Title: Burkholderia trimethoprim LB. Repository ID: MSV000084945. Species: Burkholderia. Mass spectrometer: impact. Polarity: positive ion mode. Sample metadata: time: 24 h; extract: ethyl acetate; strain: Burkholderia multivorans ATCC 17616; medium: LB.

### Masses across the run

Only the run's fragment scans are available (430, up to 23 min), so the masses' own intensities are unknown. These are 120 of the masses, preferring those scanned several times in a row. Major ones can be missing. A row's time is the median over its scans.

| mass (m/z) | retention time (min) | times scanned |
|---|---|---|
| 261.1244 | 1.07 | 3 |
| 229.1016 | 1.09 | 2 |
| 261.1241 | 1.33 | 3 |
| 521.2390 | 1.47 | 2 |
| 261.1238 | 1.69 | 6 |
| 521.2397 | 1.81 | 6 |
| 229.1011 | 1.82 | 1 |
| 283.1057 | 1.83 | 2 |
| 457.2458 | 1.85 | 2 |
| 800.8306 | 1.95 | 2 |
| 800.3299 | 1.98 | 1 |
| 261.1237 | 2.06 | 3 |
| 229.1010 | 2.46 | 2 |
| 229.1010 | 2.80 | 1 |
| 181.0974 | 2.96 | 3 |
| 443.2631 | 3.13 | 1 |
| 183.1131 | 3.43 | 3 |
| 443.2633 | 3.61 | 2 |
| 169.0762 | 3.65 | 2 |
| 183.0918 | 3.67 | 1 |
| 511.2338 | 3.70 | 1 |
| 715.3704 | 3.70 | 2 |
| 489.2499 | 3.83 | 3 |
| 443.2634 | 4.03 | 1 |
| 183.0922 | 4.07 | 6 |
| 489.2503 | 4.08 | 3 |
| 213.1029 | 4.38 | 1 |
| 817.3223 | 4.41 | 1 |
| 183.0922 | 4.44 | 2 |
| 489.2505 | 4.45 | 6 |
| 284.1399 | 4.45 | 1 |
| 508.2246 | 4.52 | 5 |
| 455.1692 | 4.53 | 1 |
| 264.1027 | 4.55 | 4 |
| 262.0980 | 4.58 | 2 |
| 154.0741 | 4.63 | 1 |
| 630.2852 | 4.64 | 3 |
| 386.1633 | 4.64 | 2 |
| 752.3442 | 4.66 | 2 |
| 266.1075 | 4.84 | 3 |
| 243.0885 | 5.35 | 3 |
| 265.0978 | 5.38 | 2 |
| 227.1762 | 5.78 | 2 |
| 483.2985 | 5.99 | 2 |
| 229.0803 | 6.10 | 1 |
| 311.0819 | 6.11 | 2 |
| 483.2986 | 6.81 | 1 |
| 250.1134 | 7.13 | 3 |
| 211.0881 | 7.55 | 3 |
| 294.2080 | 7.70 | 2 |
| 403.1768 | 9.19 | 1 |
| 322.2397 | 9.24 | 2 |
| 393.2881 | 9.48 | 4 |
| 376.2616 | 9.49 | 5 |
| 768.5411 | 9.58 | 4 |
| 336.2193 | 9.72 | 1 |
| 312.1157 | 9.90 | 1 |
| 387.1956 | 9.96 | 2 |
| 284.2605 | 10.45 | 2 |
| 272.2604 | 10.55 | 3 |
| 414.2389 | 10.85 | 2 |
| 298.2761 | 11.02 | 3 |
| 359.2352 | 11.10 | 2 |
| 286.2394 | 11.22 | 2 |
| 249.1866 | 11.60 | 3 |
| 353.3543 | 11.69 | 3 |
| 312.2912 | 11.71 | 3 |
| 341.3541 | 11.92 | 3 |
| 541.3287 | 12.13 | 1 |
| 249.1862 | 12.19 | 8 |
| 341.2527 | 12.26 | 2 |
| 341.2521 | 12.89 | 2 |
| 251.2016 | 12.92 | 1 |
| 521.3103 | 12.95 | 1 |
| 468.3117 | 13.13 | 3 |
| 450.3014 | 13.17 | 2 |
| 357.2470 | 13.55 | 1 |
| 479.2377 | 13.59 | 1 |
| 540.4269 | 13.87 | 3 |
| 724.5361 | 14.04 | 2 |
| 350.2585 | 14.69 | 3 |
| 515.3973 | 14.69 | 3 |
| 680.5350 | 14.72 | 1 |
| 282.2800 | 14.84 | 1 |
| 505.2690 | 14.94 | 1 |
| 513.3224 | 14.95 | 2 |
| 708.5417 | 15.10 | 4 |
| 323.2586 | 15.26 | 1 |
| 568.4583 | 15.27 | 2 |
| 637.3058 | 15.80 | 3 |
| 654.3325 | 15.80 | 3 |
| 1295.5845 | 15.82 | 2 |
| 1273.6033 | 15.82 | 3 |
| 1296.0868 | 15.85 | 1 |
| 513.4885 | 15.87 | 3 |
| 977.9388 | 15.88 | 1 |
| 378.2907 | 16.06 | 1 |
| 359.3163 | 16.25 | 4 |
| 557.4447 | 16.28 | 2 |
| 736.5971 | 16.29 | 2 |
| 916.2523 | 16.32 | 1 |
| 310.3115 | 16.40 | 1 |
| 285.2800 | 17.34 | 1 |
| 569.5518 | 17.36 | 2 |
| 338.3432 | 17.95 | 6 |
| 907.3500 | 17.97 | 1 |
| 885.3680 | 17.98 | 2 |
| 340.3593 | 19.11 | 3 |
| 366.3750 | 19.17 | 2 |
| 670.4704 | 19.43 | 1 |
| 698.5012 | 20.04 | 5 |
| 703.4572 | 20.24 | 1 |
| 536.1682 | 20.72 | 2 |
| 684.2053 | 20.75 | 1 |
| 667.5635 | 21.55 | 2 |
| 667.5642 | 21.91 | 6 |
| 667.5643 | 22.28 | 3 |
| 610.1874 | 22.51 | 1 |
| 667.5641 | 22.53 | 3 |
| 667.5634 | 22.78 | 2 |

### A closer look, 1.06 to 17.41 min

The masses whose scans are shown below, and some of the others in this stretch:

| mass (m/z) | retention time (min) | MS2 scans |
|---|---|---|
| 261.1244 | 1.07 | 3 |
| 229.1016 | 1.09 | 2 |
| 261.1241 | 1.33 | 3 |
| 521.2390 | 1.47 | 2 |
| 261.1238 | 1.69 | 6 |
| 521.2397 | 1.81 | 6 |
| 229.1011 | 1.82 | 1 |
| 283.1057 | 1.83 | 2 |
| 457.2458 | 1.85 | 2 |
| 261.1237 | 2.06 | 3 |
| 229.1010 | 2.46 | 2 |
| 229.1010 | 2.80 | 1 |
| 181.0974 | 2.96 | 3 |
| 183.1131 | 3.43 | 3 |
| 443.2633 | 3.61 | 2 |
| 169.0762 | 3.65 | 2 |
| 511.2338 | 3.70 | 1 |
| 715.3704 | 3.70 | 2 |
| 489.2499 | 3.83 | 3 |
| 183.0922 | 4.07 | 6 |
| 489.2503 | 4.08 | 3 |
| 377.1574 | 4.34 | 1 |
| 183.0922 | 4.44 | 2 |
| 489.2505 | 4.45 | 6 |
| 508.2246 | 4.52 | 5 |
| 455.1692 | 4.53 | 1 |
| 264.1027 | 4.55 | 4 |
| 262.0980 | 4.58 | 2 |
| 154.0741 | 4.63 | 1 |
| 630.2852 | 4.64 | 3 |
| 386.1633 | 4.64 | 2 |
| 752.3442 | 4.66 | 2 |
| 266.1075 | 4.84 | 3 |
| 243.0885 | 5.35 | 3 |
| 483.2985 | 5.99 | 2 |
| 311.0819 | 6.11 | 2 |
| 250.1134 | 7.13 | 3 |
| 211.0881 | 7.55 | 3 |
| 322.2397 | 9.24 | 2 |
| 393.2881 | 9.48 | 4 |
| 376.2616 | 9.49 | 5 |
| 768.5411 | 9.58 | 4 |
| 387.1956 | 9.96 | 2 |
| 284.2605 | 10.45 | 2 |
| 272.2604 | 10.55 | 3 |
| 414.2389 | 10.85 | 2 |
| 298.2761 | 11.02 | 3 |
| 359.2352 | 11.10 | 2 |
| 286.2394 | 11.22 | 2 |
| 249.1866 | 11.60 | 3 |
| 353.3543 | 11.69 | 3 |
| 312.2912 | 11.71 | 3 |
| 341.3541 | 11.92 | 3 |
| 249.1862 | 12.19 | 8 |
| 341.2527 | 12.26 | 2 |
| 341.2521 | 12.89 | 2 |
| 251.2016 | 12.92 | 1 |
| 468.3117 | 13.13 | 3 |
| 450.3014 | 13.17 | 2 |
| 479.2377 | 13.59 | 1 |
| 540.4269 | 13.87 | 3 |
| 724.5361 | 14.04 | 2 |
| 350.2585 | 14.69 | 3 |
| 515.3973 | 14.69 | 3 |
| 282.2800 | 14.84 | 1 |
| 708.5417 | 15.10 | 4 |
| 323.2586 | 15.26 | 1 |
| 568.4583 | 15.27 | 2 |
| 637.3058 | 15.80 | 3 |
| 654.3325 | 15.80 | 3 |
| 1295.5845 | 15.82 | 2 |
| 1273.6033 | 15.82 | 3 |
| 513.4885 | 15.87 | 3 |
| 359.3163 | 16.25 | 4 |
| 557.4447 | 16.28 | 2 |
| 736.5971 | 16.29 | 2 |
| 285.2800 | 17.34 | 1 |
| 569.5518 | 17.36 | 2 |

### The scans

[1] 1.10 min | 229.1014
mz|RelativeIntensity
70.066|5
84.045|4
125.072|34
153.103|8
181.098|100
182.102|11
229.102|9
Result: [M+H]+ of C10H16N2O2S; a weak lead is cyclo(methionylpropyl), CSCCC1NC(=O)C2CCCN2C1=O or something close to it.
Assigned peaks:
  m/z 70.066 C4H8N+ loss of C6H9NO2S
  m/z 125.072 C6H9N2O+ loss of C4H8OS
  m/z 153.103 C8H13N2O+ loss of C2H4OS
  m/z 181.098 C9H13N2O2+ loss of CH4S
  m/z 229.102 C10H17N2O2S+ precursor

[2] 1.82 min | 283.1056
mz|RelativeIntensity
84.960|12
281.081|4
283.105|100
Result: Tentative composition C14H16N2NaO3+. This scan alone may not settle the call.

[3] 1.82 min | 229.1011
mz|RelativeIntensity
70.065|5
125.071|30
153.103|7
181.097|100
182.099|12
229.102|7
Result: [M+H]+ of C10H16N2O2S; a weak lead is cyclo(methionylpropyl), CSCCC1NC(=O)C2CCCN2C1=O or something close to it.
Assigned peaks:
  m/z 70.065 C4H8N+ loss of C6H9NO2S
  m/z 125.071 C6H9N2O+ loss of C4H8OS
  m/z 153.103 C8H13N2O+ loss of C2H4OS
  m/z 181.097 C9H13N2O2+ loss of CH4S
  m/z 229.102 C10H17N2O2S+ precursor

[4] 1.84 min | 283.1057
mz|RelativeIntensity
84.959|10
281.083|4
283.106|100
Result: Tentative composition C14H16N2NaO3+. This scan alone may not settle the call.

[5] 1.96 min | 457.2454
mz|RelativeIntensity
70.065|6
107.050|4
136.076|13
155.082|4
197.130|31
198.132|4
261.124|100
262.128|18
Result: [M+H]+ of C24H32N4O5; a weak lead is Mabetailiamide, CC(C)C1NC(=O)C2CCCN2C(=O)C(Cc2ccc(O)cc2)NC(=O)C2CCCN2C1=O or something close to it. Likely class: Carboxylic acids and derivatives.
Assigned peaks:
  m/z 70.065 C4H8N+
  m/z 136.076 C8H10NO+
  m/z 155.082 C7H11N2O2+
  m/z 197.130 C10H17N2O2+
  m/z 261.124 C14H17N2O3+ loss of C10H16N2O2

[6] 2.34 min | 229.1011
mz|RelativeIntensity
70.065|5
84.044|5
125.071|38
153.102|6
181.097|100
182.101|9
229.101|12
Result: [M+H]+ of C10H16N2O2S; a weak lead is cyclo(methionylpropyl), CSCCC1NC(=O)C2CCCN2C1=O or something close to it.
Assigned peaks:
  m/z 70.065 C4H8N+ loss of C6H9NO2S
  m/z 84.044 C4H6NO+ loss of C6H11NOS
  m/z 125.071 C6H9N2O+ loss of C4H8OS
  m/z 153.102 C8H13N2O+ loss of C2H4OS
  m/z 181.097 C9H13N2O2+ loss of CH4S
  m/z 229.101 C10H17N2O2S+ precursor

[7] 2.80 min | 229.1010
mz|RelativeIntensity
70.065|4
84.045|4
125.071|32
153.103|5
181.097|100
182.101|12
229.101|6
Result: [M+H]+ of C10H16N2O2S; a weak lead is cyclo(methionylpropyl), CSCCC1NC(=O)C2CCCN2C1=O or something close to it.
Assigned peaks:
  m/z 125.071 C6H9N2O+ loss of C4H8OS
  m/z 153.103 C8H13N2O+ loss of C2H4OS
  m/z 181.097 C9H13N2O2+ loss of CH4S
  m/z 229.101 C10H17N2O2S+ precursor

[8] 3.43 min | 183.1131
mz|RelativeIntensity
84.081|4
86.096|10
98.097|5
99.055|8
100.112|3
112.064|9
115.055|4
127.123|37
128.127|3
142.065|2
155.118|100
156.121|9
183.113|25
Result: C9H15N2O2+; most likely C9H14N2O2 as [M+H]+. No structure assigned.
Chance of each structure for C9H14N2O2 [M+H]+:
  0.25 Cyclo(dehydroala-Leu), C=C1NC(=O)C(CC(C)C)NC1=O
  0.04 Brevibactin B, CC=C1NC(=O)C(C(C)C)NC1=O
  0.71 none of these
Assigned peaks:
  m/z 86.096 C5H12N+ loss of C4H3NO2
  m/z 98.097 C6H12N+ loss of C3H3NO2
  m/z 99.055 C4H7N2O+ loss of C5H8O
  m/z 127.123 C7H15N2+ loss of C2O2
  m/z 155.118 C8H15N2O+ loss of CO
  m/z 183.113 C9H15N2O2+ precursor

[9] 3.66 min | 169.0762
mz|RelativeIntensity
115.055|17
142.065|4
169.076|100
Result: [M+H]+ of C11H8N2; best candidate, uncertain: Norharman, c1ccc2c(c1)[nH]c1cnccc12.
Chance of each structure for C11H8N2 [M+H]+:
  0.54 Norharman, c1ccc2c(c1)[nH]c1cnccc12
  0.04 5-Carboline, c1ccc2c(c1)[nH]c1ccncc12
  0.42 none of these
Assigned peaks:
  m/z 115.055 C9H7+ loss of C2H2N2
  m/z 142.065 C10H8N+ loss of HCN
  m/z 169.076 C11H9N2+ precursor

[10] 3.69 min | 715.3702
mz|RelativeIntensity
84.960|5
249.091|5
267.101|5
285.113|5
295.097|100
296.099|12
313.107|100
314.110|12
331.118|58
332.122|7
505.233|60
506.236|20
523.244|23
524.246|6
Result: Ranked ion formulas (unconfirmed): C32H60O15P+, score 0.14.

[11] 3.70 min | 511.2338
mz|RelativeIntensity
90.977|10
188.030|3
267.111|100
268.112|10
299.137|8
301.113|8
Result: Tentative composition C28H32N4NaO4+. Another ion of the same compound would help confirm this.
Assigned peaks:
  m/z 299.137 C15H20N2NaO3+

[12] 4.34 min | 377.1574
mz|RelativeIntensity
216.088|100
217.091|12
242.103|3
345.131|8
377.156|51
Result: C16H21N6O5+; most likely C16H20N6O5 as [M+H]+. No structure assigned.
Chance of each structure for C16H20N6O5 [M+H]+:
  0.48 COC(=O)NC(CCc1c(C)nc2n(C)c3nc[nH]c3c(=O)n12)C(=O)OC
  0.52 none of these
Assigned peaks:
  m/z 345.131 C15H17N6O4+ loss of CH4O
  m/z 377.156 C16H21N6O5+ precursor

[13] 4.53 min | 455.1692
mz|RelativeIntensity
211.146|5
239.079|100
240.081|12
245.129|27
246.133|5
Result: Tentative composition C24H24N4NaO4+.

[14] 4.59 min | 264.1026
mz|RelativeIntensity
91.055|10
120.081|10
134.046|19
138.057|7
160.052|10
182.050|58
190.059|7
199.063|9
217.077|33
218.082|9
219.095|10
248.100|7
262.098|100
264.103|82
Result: Small ions: 91.055 C7H7+.

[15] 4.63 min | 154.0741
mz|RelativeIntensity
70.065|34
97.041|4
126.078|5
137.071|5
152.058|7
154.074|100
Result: Tentative composition C5H8N5O+.
Chance of each structure for C5H7N5O [M+H]+:
  0.11 Hydracarbazine, NNc1ccc(C(N)=O)nn1
  0.89 none of these
Assigned peaks:
  m/z 97.041 C4H5N2O+ loss of CH3N3
  m/z 154.074 C5H8N5O+ precursor

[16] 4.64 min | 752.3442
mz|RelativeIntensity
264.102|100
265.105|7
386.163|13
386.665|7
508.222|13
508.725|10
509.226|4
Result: C35H51N7NaO8S+; most likely C35H51N7O8S as [M+Na]+. No structure assigned. Likely class: Carboxylic acids and derivatives. Another ion of the same compound would help confirm this.

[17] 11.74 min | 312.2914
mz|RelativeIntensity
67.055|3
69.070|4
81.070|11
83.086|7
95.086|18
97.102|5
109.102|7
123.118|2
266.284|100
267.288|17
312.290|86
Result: C19H38NO2+; most likely C19H37NO2 as [M+H]+. No structure assigned. Likely class: Carboxylic acids and derivatives.
Assigned peaks:
  m/z 81.070 C6H9+
  m/z 83.086 C6H11+
  m/z 95.086 C7H11+
  m/z 97.102 C7H13+
  m/z 109.102 C8H13+
  m/z 266.284 C18H36N+ loss of CH2O2
  m/z 312.290 C19H38NO2+ precursor

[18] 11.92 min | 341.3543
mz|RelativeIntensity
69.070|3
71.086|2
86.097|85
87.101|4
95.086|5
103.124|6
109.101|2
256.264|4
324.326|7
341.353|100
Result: C21H45N2O+; most likely C21H44N2O as [M+H]+. No structure assigned. Likely class: Fatty Acyls.
Chance of each structure for C21H44N2O [M+H]+:
  0.11 N-(5-aminopentyl)hexadecanamide, CCCCCCCCCCCCCCCC(=O)NCCCCCN (in silico)
  0.89 none of these
Assigned peaks:
  m/z 86.097 C5H12N+
  m/z 95.086 C7H11+
  m/z 103.124 C5H15N2+
  m/z 256.264 C16H34NO+ loss of C5H11N
  m/z 324.326 C21H42NO+ loss of NH3
  m/z 341.353 C21H45N2O+ precursor

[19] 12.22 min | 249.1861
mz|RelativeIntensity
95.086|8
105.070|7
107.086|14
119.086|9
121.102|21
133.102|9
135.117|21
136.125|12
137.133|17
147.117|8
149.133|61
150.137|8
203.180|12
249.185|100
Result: Composition C16H25O2+; not identified further.
Assigned peaks:
  m/z 95.086 C7H11+ loss of C9H14O2
  m/z 105.070 C8H9+ loss of C8H16O2
  m/z 107.086 C8H11+ loss of C8H14O2
  m/z 119.086 C9H11+ loss of C7H14O2
  m/z 121.102 C9H13+ loss of C7H12O2
  m/z 133.102 C10H13+ loss of C6H12O2
  m/z 135.117 C10H15+ loss of C6H10O2
  m/z 137.133 C10H17+ loss of C6H8O2
  m/z 147.117 C11H15+ loss of C5H10O2
  m/z 149.133 C11H17+ loss of C5H8O2
  m/z 203.180 C15H23+ loss of CH2O2
  m/z 249.185 C16H25O2+ precursor

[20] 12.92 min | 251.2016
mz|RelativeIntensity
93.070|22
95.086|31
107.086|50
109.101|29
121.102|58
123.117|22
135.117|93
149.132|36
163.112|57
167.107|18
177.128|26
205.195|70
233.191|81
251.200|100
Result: C16H27O2+; most likely C16H26O2 as [M+H]+. No structure assigned.
Chance of each structure for C16H26O2 [M+H]+:
  0.09 3,7,10,11-tetramethyldodeca-2,4,10-trienoic acid, CC(C=CCC(C)CCC(C)=C(C)C)=CC(=O)O
  0.07 3,7,11-trimethyltrideca-2,4,10-trienoic acid, CCC(C)=CCCC(C)CC=CC(C)=CC(=O)O
  0.04 Sclareolide, CC1(C)CCCC2(C)C1CCC1(C)OC(=O)CC12
  0.80 none of these
Assigned peaks:
  m/z 93.070 C7H9+ loss of C9H18O2
  m/z 95.086 C7H11+ loss of C9H16O2
  m/z 107.086 C8H11+ loss of C8H16O2
  m/z 109.101 C8H13+ loss of C8H14O2
  m/z 121.102 C9H13+ loss of C7H14O2
  m/z 123.117 C9H15+ loss of C7H12O2
  m/z 135.117 C10H15+ loss of C6H12O2
  m/z 149.132 C11H17+ loss of C5H10O2
  m/z 163.112 C11H15O+ loss of C5H12O
  m/z 167.107 C10H15O2+ loss of C6H12
  m/z 177.128 C12H17O+ loss of C4H10O
  m/z 205.195 C15H25+ loss of CH2O2
  m/z 233.191 C16H25O+ loss of H2O
  m/z 251.200 C16H27O2+ precursor

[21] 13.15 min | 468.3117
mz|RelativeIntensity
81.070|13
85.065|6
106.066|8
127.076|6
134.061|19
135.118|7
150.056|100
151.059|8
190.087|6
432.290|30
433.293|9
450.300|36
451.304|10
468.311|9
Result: C29H42NO4+; most likely C29H41NO4 as [M+H]+. No structure assigned. Likely class: Prenol lipids.
Chance of each structure for C29H41NO4 [M+H]+:
  0.48 Xanthomonic acid, CC(=CCCC(C)=CCc1cc(C(=O)O)ccc1N)CCC=C(C)CCC=C(C)CCC(=O)O
  0.52 none of these
Assigned peaks:
  m/z 81.070 C6H9+
  m/z 85.065 C5H9O+
  m/z 106.066 C7H8N+
  m/z 127.076 C7H11O2+
  m/z 134.061 C8H8NO+
  m/z 135.118 C10H15+
  m/z 150.056 C8H8NO2+
  m/z 190.087 C11H12NO2+
  m/z 432.290 C29H38NO2+ loss of 2 H2O
  m/z 450.300 C29H40NO3+ loss of H2O
  m/z 468.311 C29H42NO4+ precursor

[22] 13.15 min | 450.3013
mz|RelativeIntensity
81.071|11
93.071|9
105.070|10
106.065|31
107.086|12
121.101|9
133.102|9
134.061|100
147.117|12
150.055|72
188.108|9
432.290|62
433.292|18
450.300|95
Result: Appears at about the same time as scan 21, and together they fit one molecule, C29H41NO4, as [M+H]+ there and [M+H-H2O]+ here. The ion is then C29H40NO3+.
Assigned peaks:
  m/z 81.071 C6H9+
  m/z 93.071 C7H9+
  m/z 105.070 C8H9+
  m/z 106.065 C7H8N+
  m/z 107.086 C8H11+
  m/z 121.101 C9H13+
  m/z 133.102 C10H13+
  m/z 134.061 C8H8NO+
  m/z 147.117 C11H15+
  m/z 150.055 C8H8NO2+
  m/z 188.108 C12H14NO+
  m/z 432.290 C29H38NO2+ loss of H2O
  m/z 450.300 C29H40NO3+ precursor

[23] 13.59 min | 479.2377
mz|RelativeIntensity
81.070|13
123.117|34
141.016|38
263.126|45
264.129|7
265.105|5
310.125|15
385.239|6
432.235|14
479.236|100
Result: C22H36N2NaO8+; most likely C22H36N2O8 as [M+Na]+. No structure assigned. Likely class: Prenol lipids.
Assigned peaks:
  m/z 81.070 C6H9+
  m/z 123.117 C9H15+
  m/z 141.016 C4H6NaO4+
  m/z 310.125 C13H21NNaO6+ loss of C9H15NO2
  m/z 479.236 C22H36N2NaO8+ precursor

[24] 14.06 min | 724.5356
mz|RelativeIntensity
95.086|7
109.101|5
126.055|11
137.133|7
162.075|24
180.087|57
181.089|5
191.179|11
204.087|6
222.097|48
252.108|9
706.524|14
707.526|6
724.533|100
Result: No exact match. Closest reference: Bacteriohopanetetrol carbapseudopentose ether, CC(CCC(O)C(O)C(O)COC1C(N)C(O)C(O)C1(O)CO)C1CCC2(C)C1CCC1(C)C2CCC2C3(C)CCCC(C)(C)C3CCC21C ([M+H]+ 708.5409), shifted by +15.9949 (+O). 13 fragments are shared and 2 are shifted. Formula C41H73NO9, [M+H]+. Probably an extra oxygen (hydroxylated or oxidized form); the site is not known. The link is tentative.
Assigned peaks:
  m/z 95.086 C7H11+
  m/z 109.101 C8H13+
  m/z 126.055 C6H8NO2+
  m/z 137.133 C10H17+
  m/z 162.075 C6H12NO4+
  m/z 180.087 C6H14NO5+
  m/z 191.179 C14H23+
  m/z 204.087 C8H14NO5+
  m/z 222.097 C8H16NO6+
  m/z 706.524 C41H72NO8+ loss of H2O
  m/z 724.533 C41H74NO9+ precursor

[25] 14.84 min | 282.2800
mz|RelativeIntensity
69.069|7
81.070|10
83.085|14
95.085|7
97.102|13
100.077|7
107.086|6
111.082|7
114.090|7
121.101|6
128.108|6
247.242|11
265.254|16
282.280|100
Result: Level 3: C18H35NO | [M+H]+ | FA 18:1 amide or isomer. Double-bond position and branching are not determined. Compound class: fatty acid amide.
Assigned peaks:
  m/z 69.069 C5H9+
  m/z 81.070 C6H9+
  m/z 83.085 C6H11+ loss of C12H25NO
  m/z 95.085 C7H11+ loss of C11H25NO
  m/z 97.102 C7H13+ loss of C11H23NO
  m/z 100.077 C5H10NO+ loss of C13H26
  m/z 107.086 C8H11+
  m/z 111.082 C7H11O+ loss of C11H25N
  m/z 114.090 C6H12NO+ loss of C12H24
  m/z 121.101 C9H13+
  m/z 128.108 C7H14NO+ loss of C11H22
  m/z 247.242 C18H31+ loss of H2O + NH3
  m/z 265.254 C18H33O+ loss of NH3
  m/z 282.280 C18H36NO+ precursor

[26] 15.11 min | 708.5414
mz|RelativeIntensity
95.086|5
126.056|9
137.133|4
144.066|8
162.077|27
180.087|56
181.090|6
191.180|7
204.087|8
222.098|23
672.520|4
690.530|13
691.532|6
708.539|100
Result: [M+H]+, C41H73NO8, CC(CCC(O)C(O)C(O)COC1C(N)C(O)C(O)C1(O)CO)C1CCC2(C)C1CCC1(C)C2CCC2C3(C)CCCC(C)(C)C3CCC21C, Bacteriohopanetetrol carbapseudopentose ether [level 2] Isomers are not excluded.
Assigned peaks:
  m/z 95.086 C7H11+
  m/z 126.056 C6H8NO2+
  m/z 137.133 C10H17+
  m/z 144.066 C6H10NO3+
  m/z 162.077 C6H12NO4+
  m/z 180.087 C6H14NO5+
  m/z 191.180 C14H23+
  m/z 204.087 C8H14NO5+
  m/z 222.098 C8H16NO6+
  m/z 690.530 C41H72NO7+ loss of H2O
  m/z 708.539 C41H74NO8+ precursor

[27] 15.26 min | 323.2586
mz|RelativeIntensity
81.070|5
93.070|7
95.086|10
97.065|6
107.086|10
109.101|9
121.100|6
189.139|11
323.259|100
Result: Composition C20H35O3+; not identified further.
Assigned peaks:
  m/z 81.070 C6H9+
  m/z 93.070 C7H9+
  m/z 95.086 C7H11+
  m/z 97.065 C6H9O+
  m/z 107.086 C8H11+
  m/z 109.101 C8H13+
  m/z 121.100 C9H13+
  m/z 323.259 C20H35O3+ precursor

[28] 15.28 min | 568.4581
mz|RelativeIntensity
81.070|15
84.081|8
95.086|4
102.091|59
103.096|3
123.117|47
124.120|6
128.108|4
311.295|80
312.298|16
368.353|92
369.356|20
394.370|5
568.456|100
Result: C33H62NO6+; most likely C33H61NO6 as [M+H]+. No structure assigned. Likely class: Fatty Acyls.
Chance of each structure for C33H61NO6 [M+H]+:
  0.22 CCCCCCCCCCCCCCCCCC(=O)OCCN1C(C)(C)CC(OC(=O)CCC(=O)O)CC1(C)C (in silico)
  0.78 none of these
Assigned peaks:
  m/z 81.070 C6H9+
  m/z 84.081 C5H10N+
  m/z 95.086 C7H11+
  m/z 102.091 C5H12NO+
  m/z 123.117 C9H15+
  m/z 128.108 C7H14NO+
  m/z 311.295 C20H39O2+
  m/z 368.353 C23H46NO2+
  m/z 394.370 C25H48NO2+ loss of C8H14O4
  m/z 568.456 C33H62NO6+ precursor

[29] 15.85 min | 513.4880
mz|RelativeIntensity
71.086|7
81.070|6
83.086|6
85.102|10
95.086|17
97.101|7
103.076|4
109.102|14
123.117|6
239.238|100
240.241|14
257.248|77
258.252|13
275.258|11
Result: Composition C32H65O4+; not identified further. Likely class: Fatty Acyls.
Assigned peaks:
  m/z 71.086 C5H11+
  m/z 81.070 C6H9+
  m/z 83.086 C6H11+
  m/z 85.102 C6H13+
  m/z 95.086 C7H11+
  m/z 97.101 C7H13+
  m/z 103.076 C5H11O2+
  m/z 109.102 C8H13+
  m/z 123.117 C9H15+
  m/z 239.238 C16H31O+
  m/z 257.248 C16H33O2+
  m/z 275.258 C16H35O3+

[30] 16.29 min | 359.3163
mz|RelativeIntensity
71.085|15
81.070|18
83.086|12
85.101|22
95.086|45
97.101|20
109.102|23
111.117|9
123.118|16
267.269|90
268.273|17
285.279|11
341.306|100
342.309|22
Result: Level 3: C21H42O4 | [M+H]+ | MG 18:0 or isomer.
Assigned peaks:
  m/z 71.085 C5H11+
  m/z 81.070 C6H9+
  m/z 83.086 C6H11+
  m/z 85.101 C6H13+
  m/z 95.086 C7H11+
  m/z 97.101 C7H13+
  m/z 109.102 C8H13+
  m/z 111.117 C8H15+
  m/z 123.118 C9H15+
  m/z 267.269 C18H35O+ loss of C3H8O3
  m/z 285.279 C18H37O2+ loss of C3H6O2
  m/z 341.306 C21H41O3+ loss of H2O

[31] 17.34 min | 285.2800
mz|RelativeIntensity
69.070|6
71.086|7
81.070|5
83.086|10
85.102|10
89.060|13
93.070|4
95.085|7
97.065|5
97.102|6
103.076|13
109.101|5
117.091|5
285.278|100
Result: Composition C18H37O2+; not identified further. Likely class: Fatty Acyls.
Assigned peaks:
  m/z 69.070 C5H9+
  m/z 71.086 C5H11+
  m/z 81.070 C6H9+
  m/z 83.086 C6H11+
  m/z 85.102 C6H13+
  m/z 93.070 C7H9+
  m/z 95.085 C7H11+
  m/z 97.065 C6H9O+
  m/z 97.102 C7H13+ loss of C11H24O2
  m/z 103.076 C5H11O2+ loss of C13H26
  m/z 109.101 C8H13+
  m/z 117.091 C6H13O2+ loss of C12H24
  m/z 285.278 C18H37O2+ precursor

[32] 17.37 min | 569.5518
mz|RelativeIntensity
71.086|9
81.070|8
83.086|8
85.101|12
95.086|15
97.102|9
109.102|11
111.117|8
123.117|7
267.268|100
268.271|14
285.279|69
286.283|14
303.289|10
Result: Composition C36H73O4+; not identified further.
Assigned peaks:
  m/z 71.086 C5H11+
  m/z 81.070 C6H9+
  m/z 83.086 C6H11+
  m/z 85.101 C6H13+
  m/z 95.086 C7H11+
  m/z 97.102 C7H13+
  m/z 109.102 C8H13+
  m/z 111.117 C8H15+
  m/z 123.117 C9H15+
  m/z 267.268 C18H35O+
  m/z 285.279 C18H37O2+
  m/z 303.289 C18H39O3+

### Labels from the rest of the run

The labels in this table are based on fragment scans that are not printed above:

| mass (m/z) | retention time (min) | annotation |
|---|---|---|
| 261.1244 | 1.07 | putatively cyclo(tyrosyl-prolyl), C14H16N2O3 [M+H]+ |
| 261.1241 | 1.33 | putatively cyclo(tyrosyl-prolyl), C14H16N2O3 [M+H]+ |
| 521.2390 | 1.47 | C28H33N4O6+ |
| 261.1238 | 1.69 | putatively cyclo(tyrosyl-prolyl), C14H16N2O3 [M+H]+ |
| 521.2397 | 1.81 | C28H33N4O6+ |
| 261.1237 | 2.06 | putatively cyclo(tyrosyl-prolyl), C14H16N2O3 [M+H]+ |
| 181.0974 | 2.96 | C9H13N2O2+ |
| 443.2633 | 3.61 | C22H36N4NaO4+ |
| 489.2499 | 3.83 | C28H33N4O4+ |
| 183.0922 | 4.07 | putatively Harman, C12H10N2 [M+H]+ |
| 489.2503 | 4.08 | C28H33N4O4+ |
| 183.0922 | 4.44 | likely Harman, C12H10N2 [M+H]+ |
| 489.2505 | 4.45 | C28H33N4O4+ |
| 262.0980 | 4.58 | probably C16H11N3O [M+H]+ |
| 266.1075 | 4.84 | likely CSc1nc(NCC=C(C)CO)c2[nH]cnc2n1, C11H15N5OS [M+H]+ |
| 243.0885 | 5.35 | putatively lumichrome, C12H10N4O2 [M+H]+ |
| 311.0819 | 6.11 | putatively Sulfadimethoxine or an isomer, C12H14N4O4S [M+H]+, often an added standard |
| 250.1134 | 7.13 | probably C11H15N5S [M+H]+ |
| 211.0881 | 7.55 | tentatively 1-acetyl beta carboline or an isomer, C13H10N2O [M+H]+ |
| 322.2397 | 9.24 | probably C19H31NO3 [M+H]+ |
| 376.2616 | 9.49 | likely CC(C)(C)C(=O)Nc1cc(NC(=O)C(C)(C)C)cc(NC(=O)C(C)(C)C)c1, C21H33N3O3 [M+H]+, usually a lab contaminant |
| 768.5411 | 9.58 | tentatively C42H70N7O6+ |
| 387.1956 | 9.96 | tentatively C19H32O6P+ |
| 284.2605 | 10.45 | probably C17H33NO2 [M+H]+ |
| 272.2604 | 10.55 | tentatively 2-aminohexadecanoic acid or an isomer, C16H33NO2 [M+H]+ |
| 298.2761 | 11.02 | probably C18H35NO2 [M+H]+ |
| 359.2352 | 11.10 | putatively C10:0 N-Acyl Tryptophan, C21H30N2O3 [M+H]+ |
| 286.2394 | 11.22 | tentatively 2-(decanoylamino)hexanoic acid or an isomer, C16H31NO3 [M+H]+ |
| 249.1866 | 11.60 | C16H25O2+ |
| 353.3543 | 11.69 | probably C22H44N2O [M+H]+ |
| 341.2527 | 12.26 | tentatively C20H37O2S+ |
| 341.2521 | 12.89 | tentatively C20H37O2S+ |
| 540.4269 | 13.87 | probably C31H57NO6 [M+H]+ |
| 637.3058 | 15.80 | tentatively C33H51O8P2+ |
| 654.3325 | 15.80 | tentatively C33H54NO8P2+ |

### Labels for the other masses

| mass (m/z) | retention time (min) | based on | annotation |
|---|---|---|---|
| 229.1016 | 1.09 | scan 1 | tentatively cyclo(methionylpropyl) or an isomer, C10H16N2O2S [M+H]+ |
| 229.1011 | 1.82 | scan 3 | tentatively cyclo(methionylpropyl) or an isomer, C10H16N2O2S [M+H]+ |
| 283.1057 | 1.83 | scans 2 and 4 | tentatively C14H16N2NaO3+ |
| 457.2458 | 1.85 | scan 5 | tentatively Mabetailiamide or an isomer, C24H32N4O5 [M+H]+ |
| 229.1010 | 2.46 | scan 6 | tentatively cyclo(methionylpropyl) or an isomer, C10H16N2O2S [M+H]+ |
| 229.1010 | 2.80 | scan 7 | tentatively cyclo(methionylpropyl) or an isomer, C10H16N2O2S [M+H]+ |
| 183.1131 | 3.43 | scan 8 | probably C9H14N2O2 [M+H]+ |
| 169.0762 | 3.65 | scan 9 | tentatively Norharman, C11H8N2 [M+H]+ |
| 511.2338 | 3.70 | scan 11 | tentatively C28H32N4NaO4+ |
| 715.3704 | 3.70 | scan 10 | no label |
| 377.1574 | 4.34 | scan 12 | probably C16H20N6O5 [M+H]+ |
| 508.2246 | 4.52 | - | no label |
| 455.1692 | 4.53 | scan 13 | tentatively C24H24N4NaO4+ |
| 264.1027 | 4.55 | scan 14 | no label |
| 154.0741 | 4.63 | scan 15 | tentatively C5H8N5O+ |
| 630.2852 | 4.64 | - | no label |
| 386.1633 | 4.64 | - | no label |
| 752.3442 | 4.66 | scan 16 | probably C35H51N7O8S [M+Na]+ |
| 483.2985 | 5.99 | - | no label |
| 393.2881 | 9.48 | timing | probably [M+NH4]+ of the molecule that gives 376.2616 (C21H33N3O3), usually a lab contaminant |
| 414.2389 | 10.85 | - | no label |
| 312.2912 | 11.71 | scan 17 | probably C19H37NO2 [M+H]+ |
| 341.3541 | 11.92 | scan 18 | probably C21H44N2O [M+H]+ |
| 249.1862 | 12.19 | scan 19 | C16H25O2+ |
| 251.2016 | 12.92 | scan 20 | probably C16H26O2 [M+H]+ |
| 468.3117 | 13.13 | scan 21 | probably C29H41NO4 [M+H]+ |
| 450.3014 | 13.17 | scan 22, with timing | probably [M+H-H2O]+ of the molecule that gives 468.3117 (C29H41NO4) |
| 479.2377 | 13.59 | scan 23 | probably C22H36N2O8 [M+Na]+ |
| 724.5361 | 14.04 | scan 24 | probably C41H73NO9 [M+H]+ |
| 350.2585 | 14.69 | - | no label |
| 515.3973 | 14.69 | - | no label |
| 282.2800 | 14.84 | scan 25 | tentatively FA 18:1 amide or an isomer, C18H35NO [M+H]+, usually a lab contaminant |
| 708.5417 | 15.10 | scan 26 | putatively Bacteriohopanetetrol carbapseudopentose ether, C41H73NO8 [M+H]+ |
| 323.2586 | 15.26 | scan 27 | C20H35O3+ |
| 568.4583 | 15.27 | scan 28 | probably C33H61NO6 [M+H]+ |
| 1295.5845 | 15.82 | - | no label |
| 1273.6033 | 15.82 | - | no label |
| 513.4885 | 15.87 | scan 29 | C32H65O4+ |
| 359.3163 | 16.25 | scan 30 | tentatively MG 18:0 or an isomer, C21H42O4 [M+H]+ |
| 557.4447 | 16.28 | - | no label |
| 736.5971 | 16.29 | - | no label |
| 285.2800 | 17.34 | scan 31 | C18H37O2+ |
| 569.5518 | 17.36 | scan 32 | C36H73O4+ |

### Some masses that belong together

- At 9.49 min, 2 masses probably come from one molecule, likely CC(C)(C)C(=O)Nc1cc(NC(=O)C(C)(C)C)cc(NC(=O)C(C)(C)C)c1 (C21H33N3O3), usually a lab contaminant: 376.2616 [M+H]+ and 393.2881 [M+NH4]+.
- At 13.13 min, 2 masses probably come from one molecule, C29H41NO4: 468.3117 [M+H]+ and 450.3014 [M+H-H2O]+.